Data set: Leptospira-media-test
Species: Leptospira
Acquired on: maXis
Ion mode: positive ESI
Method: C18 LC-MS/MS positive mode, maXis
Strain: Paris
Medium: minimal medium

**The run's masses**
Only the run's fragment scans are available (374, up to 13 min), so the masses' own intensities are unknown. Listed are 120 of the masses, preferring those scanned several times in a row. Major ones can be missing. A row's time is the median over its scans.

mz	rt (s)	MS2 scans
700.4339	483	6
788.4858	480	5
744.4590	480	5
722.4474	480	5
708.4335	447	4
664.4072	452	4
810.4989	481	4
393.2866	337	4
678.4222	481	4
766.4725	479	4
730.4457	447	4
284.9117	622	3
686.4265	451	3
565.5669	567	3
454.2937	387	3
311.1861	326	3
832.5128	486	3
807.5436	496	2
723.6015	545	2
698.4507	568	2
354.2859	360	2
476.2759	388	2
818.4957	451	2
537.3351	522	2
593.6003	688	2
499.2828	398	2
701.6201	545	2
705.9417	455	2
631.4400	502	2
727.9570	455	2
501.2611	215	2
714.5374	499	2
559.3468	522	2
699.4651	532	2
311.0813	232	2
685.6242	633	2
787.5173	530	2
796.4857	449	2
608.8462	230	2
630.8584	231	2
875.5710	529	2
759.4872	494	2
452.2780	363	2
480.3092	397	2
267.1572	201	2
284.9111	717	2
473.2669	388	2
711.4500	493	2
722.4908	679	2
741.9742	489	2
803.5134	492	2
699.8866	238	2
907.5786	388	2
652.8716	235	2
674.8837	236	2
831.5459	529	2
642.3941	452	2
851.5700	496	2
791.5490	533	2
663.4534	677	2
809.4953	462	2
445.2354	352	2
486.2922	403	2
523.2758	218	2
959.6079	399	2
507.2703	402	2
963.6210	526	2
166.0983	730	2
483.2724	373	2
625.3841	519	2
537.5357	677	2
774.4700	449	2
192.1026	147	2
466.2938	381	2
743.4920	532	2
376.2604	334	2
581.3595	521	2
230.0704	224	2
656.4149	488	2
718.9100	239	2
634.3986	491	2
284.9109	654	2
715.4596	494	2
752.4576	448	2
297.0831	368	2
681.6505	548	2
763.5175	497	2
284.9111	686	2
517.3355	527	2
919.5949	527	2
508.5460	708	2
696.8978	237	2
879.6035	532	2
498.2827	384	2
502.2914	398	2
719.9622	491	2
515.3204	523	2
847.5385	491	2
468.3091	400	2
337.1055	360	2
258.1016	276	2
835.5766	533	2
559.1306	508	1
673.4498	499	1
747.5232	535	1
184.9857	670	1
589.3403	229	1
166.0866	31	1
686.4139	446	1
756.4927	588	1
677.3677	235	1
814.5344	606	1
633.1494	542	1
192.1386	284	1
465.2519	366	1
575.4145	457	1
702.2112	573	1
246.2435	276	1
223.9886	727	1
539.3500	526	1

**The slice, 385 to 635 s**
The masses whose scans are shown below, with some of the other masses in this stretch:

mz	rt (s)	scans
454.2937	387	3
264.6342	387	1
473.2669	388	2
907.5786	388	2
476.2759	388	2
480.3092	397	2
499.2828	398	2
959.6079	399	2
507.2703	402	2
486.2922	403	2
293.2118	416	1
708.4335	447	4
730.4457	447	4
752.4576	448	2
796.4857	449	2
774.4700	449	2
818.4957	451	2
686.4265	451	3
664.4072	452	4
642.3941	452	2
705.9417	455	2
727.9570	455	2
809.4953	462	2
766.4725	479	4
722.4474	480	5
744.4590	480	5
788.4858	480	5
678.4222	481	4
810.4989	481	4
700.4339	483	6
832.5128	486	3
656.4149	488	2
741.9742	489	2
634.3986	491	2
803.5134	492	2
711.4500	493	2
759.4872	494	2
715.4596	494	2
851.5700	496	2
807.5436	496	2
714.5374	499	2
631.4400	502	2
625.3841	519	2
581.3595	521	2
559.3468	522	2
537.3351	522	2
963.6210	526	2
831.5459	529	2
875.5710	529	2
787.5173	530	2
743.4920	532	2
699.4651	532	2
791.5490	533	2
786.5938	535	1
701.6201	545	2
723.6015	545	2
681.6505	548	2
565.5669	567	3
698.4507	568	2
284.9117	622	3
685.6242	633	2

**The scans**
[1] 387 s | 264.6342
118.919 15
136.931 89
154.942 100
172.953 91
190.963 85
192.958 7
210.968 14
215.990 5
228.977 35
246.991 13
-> Likely inorganic or metal-containing ion.

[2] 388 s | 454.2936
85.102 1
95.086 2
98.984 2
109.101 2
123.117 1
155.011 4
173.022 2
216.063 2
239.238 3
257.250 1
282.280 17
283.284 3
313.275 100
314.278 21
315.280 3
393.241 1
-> Level 3: LPE 16:0 | C21H44NO7P | [M+H]+.
Fragment ions:
282.280 C18H36NO+
313.275 C19H37O3+

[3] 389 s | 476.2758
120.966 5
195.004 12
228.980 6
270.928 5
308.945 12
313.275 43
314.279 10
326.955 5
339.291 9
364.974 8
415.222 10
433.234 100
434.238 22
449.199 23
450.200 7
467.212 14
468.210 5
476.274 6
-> Appears at about the same time as scan 2, and the two masses fit one molecule, C21H44NO7P, as [M+H]+ there and [M+Na]+ here. A weak lead: LPE 16:0, C21H44NO7P, [M+Na]+.
Fragment ions:
313.275 C19H37O3+
415.222 C19H37NaO6P+ loss of C2H7NO
433.234 C19H39NaO7P+ loss of C2H5N
476.274 C21H44NNaO7P+ precursor

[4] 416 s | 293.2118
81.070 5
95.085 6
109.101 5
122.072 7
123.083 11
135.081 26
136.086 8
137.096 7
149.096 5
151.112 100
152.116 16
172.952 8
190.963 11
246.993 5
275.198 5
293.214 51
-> Ranked ion formulas (unconfirmed): C18H29O3+ 0.92. Under C18H29O3+: assigned ions: 151.112 C10H15O+, 149.096 C10H13O+, 137.096 C9H13O+, 135.081 C9H11O+, 109.101 C8H13+, 95.085 C7H11+, 81.070 C6H9+.

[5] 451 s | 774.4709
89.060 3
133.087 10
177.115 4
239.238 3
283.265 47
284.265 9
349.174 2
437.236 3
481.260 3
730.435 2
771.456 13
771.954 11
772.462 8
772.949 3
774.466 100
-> Low-mass fragments fit 133.087 C6H13O3+, 89.060 C4H9O2+. Possible markers: 133.087 (polyethylene glycol unit).

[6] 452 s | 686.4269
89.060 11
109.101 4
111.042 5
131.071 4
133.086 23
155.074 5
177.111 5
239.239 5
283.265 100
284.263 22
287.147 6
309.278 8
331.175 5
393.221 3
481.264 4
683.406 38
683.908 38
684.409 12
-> Low-mass fragments fit 133.086 C6H13O3+, 89.060 C4H9O2+. Possible markers: 133.086 (polyethylene glycol unit).

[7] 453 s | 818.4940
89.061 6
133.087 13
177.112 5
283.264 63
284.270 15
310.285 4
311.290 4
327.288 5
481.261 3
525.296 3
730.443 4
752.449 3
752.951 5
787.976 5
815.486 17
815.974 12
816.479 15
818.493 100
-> Low-mass fragments fit 133.087 C6H13O3+, 89.061 C4H9O2+. Possible markers: 133.087 (polyethylene glycol unit).

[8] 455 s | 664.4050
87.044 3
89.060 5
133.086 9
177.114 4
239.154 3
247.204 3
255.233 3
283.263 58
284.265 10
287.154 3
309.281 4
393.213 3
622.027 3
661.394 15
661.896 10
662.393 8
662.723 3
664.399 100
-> Low-mass fragments fit 133.086 C6H13O3+, 89.060 C4H9O2+.

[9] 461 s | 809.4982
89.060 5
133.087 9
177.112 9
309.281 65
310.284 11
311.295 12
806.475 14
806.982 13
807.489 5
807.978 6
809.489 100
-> Low-mass fragments fit 133.087 C6H13O3+, 89.060 C4H9O2+.

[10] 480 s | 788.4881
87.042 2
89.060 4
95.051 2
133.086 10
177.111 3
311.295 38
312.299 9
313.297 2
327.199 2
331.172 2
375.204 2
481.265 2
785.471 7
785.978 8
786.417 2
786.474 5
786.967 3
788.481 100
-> Low-mass fragments fit 133.086 C6H13O3+, 89.060 C4H9O2+. Possible markers: 133.086 (polyethylene glycol unit).

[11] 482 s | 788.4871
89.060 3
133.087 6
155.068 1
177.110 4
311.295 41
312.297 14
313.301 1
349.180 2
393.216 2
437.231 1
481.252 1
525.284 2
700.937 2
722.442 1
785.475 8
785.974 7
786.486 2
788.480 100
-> Low-mass fragments fit 133.087 C6H13O3+, 89.060 C4H9O2+.

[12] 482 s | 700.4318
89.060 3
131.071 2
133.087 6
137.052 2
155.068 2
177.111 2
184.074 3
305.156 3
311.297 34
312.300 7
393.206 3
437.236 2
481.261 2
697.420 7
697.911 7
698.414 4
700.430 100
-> Low-mass fragments fit 133.087 C6H13O3+, 89.060 C4H9O2+. Possible markers: 133.087 (polyethylene glycol unit).

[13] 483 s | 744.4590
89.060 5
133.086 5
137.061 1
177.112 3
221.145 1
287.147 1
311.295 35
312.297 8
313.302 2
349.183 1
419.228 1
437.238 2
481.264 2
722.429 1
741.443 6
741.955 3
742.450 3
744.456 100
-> Low-mass fragments fit 133.086 C6H13O3+, 89.060 C4H9O2+. Possible markers: 133.086 (polyethylene glycol unit).

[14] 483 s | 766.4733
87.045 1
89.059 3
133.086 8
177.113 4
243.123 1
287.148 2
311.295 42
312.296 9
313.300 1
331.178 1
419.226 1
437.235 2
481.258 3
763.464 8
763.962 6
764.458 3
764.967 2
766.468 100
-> Low-mass fragments fit 133.086 C6H13O3+, 89.059 C4H9O2+. Possible markers: 133.086 (polyethylene glycol unit).

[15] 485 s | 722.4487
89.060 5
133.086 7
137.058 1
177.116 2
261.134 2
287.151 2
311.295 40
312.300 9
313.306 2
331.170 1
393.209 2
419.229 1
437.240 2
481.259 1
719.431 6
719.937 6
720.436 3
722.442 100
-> Low-mass fragments fit 133.086 C6H13O3+, 89.060 C4H9O2+. Possible markers: 133.086 (polyethylene glycol unit).

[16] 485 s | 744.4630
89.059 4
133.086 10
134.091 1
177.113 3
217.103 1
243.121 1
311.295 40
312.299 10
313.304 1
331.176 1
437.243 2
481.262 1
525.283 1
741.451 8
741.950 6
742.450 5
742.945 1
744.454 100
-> Low-mass fragments fit 133.086 C6H13O3+, 89.059 C4H9O2+. Possible markers: 133.086 (polyethylene glycol unit).

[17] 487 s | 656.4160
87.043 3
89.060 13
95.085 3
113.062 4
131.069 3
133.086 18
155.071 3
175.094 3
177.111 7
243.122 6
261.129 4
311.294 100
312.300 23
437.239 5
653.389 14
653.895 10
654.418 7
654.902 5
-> Low-mass fragments fit 133.086 C6H13O3+, 89.060 C4H9O2+. Possible markers: 133.086 (polyethylene glycol unit). Ranked ion formulas (unconfirmed): C38H58NO8+ 0.27.

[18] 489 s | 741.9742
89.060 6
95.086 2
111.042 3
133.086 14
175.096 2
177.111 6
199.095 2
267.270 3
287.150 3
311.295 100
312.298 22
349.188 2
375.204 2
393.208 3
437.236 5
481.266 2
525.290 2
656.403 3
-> Low-mass fragments fit 133.086 C6H13O3+, 89.060 C4H9O2+.

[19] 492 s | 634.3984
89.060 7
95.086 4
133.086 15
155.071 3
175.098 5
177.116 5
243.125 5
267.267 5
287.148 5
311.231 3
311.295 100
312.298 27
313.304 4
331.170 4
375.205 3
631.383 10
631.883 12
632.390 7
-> Low-mass fragments fit 133.086 C6H13O3+, 89.060 C4H9O2+. Possible markers: 133.086 (polyethylene glycol unit).

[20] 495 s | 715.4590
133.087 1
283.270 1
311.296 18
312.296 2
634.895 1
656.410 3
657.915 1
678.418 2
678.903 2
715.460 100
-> Low-mass fragments fit 133.087 C6H13O3+. Ranked ion formulas (unconfirmed): C45H63O7+ 0.09.

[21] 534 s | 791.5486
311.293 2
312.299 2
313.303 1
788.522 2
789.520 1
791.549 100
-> Composition C40H80NaO13+; not identified further. Another ion of the same compound would help confirm this.

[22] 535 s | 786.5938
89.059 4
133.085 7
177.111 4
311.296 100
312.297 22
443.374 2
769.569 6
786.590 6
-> Tentatively CCCCCCCCCCCCCCCCCC(=O)OCCOCCOCCOCCOCCOCCOCCOCCOCCOCCOCCO or a related isomer (C40H80O13, [M+NH4]+). Likely class: Fatty Acyls.
Fragment ions:
89.059 C4H9O2+
133.085 C6H13O3+
311.296 C20H39O2+
769.569 C40H81O13+ loss of NH3
786.590 C40H84NO13+ precursor

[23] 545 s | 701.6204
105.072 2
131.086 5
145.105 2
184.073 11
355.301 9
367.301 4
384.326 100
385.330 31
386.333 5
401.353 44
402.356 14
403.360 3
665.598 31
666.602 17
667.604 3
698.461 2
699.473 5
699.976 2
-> Best ion formula, uncertain: C44H81N2O4+.
Chance of each structure for C44H80N2O4 [M+H]+:
0.28 CCCCCCC(O)CCCCCCCCCCC(=O)NCc1cccc(CNC(=O)CCCCCCCCCCC(O)CCCCCC)c1
0.17 CCCCCCC(O)CCCCCCCCCCC(=O)NCc1ccc(CNC(=O)CCCCCCCCCCC(O)CCCCCC)cc1
0.03 CCCCCCCC(O)CCCCCCCCCC(=O)NCc1cccc(CNC(=O)CCCCCCCCCC(O)CCCCCCC)c1
0.52 not listed
Fragment ions:
131.086 C10H11+
355.301 C25H39O+
384.326 C26H42NO+
401.353 C26H45N2O+
665.598 C44H77N2O2+ loss of 2 H2O
666.602 C44H78N2O2+•

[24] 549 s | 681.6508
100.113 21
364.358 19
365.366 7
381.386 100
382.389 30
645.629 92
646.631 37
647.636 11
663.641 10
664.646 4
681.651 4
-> Tentatively CCCCCCC(O)CCCCCCCCCCC(=O)NCCCCCCNC(=O)CCCCCCCCCCC(O)CCCCCC or a related isomer (C42H84N2O4, [M+H]+). Likely class: Fatty Acyls.
Fragment ions:
364.358 C24H46NO+
381.386 C24H49N2O+
645.629 C42H81N2O2+ loss of 2 H2O
663.641 C42H83N2O3+ loss of H2O
681.651 C42H85N2O4+ precursor

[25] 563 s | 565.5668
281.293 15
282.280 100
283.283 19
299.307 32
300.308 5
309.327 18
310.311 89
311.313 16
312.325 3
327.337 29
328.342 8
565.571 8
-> [M+H]+ of C36H72N2O2; probably N-[2-(hexadecanoylamino)ethyl]octadecanamide, CCCCCCCCCCCCCCCCCC(=O)NCCNC(=O)CCCCCCCCCCCCCCC or a near isomer.
Fragment ions:
282.280 C18H36NO+
299.307 C18H39N2O+
309.327 C20H41N2+
310.311 C20H40NO+
327.337 C20H43N2O+
565.571 C36H73N2O2+ precursor

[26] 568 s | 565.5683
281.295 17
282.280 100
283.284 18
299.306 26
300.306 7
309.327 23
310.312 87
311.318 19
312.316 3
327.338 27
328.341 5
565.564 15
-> [M+H]+ of C36H72N2O2; probably N-[2-(hexadecanoylamino)ethyl]octadecanamide, CCCCCCCCCCCCCCCCCC(=O)NCCNC(=O)CCCCCCCCCCCCCCC or a near isomer.
Fragment ions:
281.295 C18H37N2+
282.280 C18H36NO+
299.306 C18H39N2O+
309.327 C20H41N2+
327.338 C20H43N2O+
565.564 C36H73N2O2+ precursor

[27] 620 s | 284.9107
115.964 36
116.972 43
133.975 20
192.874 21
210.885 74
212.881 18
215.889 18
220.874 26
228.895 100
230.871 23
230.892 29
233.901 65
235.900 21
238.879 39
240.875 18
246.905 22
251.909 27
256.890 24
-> Likely inorganic or metal-containing ion.

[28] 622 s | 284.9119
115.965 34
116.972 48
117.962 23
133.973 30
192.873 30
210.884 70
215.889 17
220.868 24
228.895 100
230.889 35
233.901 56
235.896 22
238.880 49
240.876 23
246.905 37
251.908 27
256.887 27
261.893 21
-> Likely inorganic or metal-containing ion.

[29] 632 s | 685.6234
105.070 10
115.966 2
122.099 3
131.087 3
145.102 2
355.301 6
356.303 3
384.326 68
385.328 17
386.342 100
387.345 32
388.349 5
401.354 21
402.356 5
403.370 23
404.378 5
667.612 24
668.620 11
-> Best ion formula, uncertain: C44H81N2O3+.
Chance of each structure for C44H80N2O3 [M+H]+:
0.26 CCCCCCCCCCCCCCCCCC(=O)NCc1cccc(CNC(=O)CCCCCCCCCCC(O)CCCCCC)c1
0.74 not listed
Fragment ions:
105.070 C8H9+
355.301 C25H39O+
384.326 C26H42NO+
386.342 C26H44NO+
401.354 C26H45N2O+
403.370 C26H47N2O+
667.612 C44H79N2O2+ loss of H2O
668.620 C44H80N2O2+•

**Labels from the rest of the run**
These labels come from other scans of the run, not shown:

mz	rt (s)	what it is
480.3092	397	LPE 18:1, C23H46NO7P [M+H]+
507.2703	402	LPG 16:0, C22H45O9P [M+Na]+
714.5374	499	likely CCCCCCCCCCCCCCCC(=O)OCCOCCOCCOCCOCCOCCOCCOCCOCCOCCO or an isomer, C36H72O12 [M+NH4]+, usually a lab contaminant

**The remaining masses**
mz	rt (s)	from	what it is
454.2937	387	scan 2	LPE 16:0, C21H44NO7P [M+H]+
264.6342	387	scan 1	probably an inorganic or metal-containing ion
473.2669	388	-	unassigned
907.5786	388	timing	probably [2M+H]+ of the molecule that gives 454.2937 (LPE 16:0)
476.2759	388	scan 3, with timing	probably [M+Na]+ of the molecule that gives 454.2937 (LPE 16:0)
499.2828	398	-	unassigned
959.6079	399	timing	probably [2M+H]+ of the molecule that gives 480.3092 (LPE 18:1)
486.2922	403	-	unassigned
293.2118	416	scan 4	unassigned
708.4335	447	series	likely a PEG-type polymer or detergent, in a series with steps of C2H4O
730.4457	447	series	likely a PEG-type polymer or detergent, in a series with steps of C2H4O
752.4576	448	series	likely a PEG-type polymer or detergent, in a series with steps of C2H4O
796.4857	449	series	likely a PEG-type polymer or detergent, in a series with steps of C2H4O
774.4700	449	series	likely a PEG-type polymer or detergent, in a series with steps of C2H4O
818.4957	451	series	likely a PEG-type polymer or detergent, in a series with steps of C2H4O
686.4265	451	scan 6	unassigned
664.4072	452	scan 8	unassigned
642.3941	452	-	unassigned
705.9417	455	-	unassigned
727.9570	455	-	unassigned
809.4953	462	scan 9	unassigned
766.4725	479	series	likely a PEG-type polymer or detergent, in a series with steps of C2H4O
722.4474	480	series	likely a PEG-type polymer or detergent, in a series with steps of C2H4O
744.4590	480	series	likely a PEG-type polymer or detergent, in a series with steps of C2H4O
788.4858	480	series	likely a PEG-type polymer or detergent, in a series with steps of C2H4O
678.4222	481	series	likely a PEG-type polymer or detergent, in a series with steps of C2H4O
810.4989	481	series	likely a PEG-type polymer or detergent, in a series with steps of C2H4O
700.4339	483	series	likely a PEG-type polymer or detergent, in a series with steps of C2H4O
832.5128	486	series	likely a PEG-type polymer or detergent, in a series with steps of C2H4O
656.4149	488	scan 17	unassigned
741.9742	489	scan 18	unassigned
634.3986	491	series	likely a PEG-type polymer or detergent, in a series with steps of C2H4O
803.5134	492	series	likely a PEG-type polymer or detergent, in a series with steps of C2H4O
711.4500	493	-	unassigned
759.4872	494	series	likely a PEG-type polymer or detergent, in a series with steps of C2H4O
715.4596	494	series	likely a PEG-type polymer or detergent, in a series with steps of C2H4O
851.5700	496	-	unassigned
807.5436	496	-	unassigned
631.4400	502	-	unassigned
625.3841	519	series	likely a PEG-type polymer or detergent, in a series with steps of C2H4O
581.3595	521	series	likely a PEG-type polymer or detergent, in a series with steps of C2H4O
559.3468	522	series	likely a PEG-type polymer or detergent, in a series with steps of C2H4O
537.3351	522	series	likely a PEG-type polymer or detergent, in a series with steps of C2H4O
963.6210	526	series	likely a PEG-type polymer or detergent, in a series with steps of C2H4O
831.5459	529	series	likely a PEG-type polymer or detergent, in a series with steps of C2H4O
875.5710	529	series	likely a PEG-type polymer or detergent, in a series with steps of C2H4O
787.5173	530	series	likely a PEG-type polymer or detergent, in a series with steps of C2H4O
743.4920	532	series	likely a PEG-type polymer or detergent, in a series with steps of C2H4O
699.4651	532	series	likely a PEG-type polymer or detergent, in a series with steps of C2H4O
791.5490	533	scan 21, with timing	probably [M+Na]+ of the molecule that gives 786.5938 (C40H80O13), usually a lab contaminant
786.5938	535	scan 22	tentatively CCCCCCCCCCCCCCCCCC(=O)OCCOCCOCCOCCOCCOCCOCCOCCOCCOCCOCCO or an isomer, C40H80O13 [M+NH4]+, usually a lab contaminant
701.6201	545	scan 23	tentatively C44H81N2O4+
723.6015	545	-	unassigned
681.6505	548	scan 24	tentatively CCCCCCC(O)CCCCCCCCCCC(=O)NCCCCCCNC(=O)CCCCCCCCCCC(O)CCCCCC or an isomer, C42H84N2O4 [M+H]+, usually a lab contaminant
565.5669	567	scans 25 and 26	likely N-[2-(hexadecanoylamino)ethyl]octadecanamide or an isomer, C36H72N2O2 [M+H]+, usually a lab contaminant
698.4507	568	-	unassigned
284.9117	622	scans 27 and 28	probably an inorganic or metal-containing ion
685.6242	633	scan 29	tentatively C44H81N2O3+

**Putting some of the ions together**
- At 387 s, 3 masses probably come from one molecule, LPE 16:0 (C21H44NO7P): 454.2937 [M+H]+, 476.2759 [M+Na]+ and 907.5786 [2M+H]+.
- At 397 s, 2 masses probably come from one molecule, LPE 18:1 (C23H46NO7P): 480.3092 [M+H]+ and 959.6079 [2M+H]+.
- At 535 s, 2 masses probably come from one molecule, tentatively CCCCCCCCCCCCCCCCCC(=O)OCCOCCOCCOCCOCCOCCOCCOCCOCCOCCOCCO or an isomer (C40H80O13), usually a lab contaminant: 786.5938 [M+NH4]+ and 791.5490 [M+Na]+.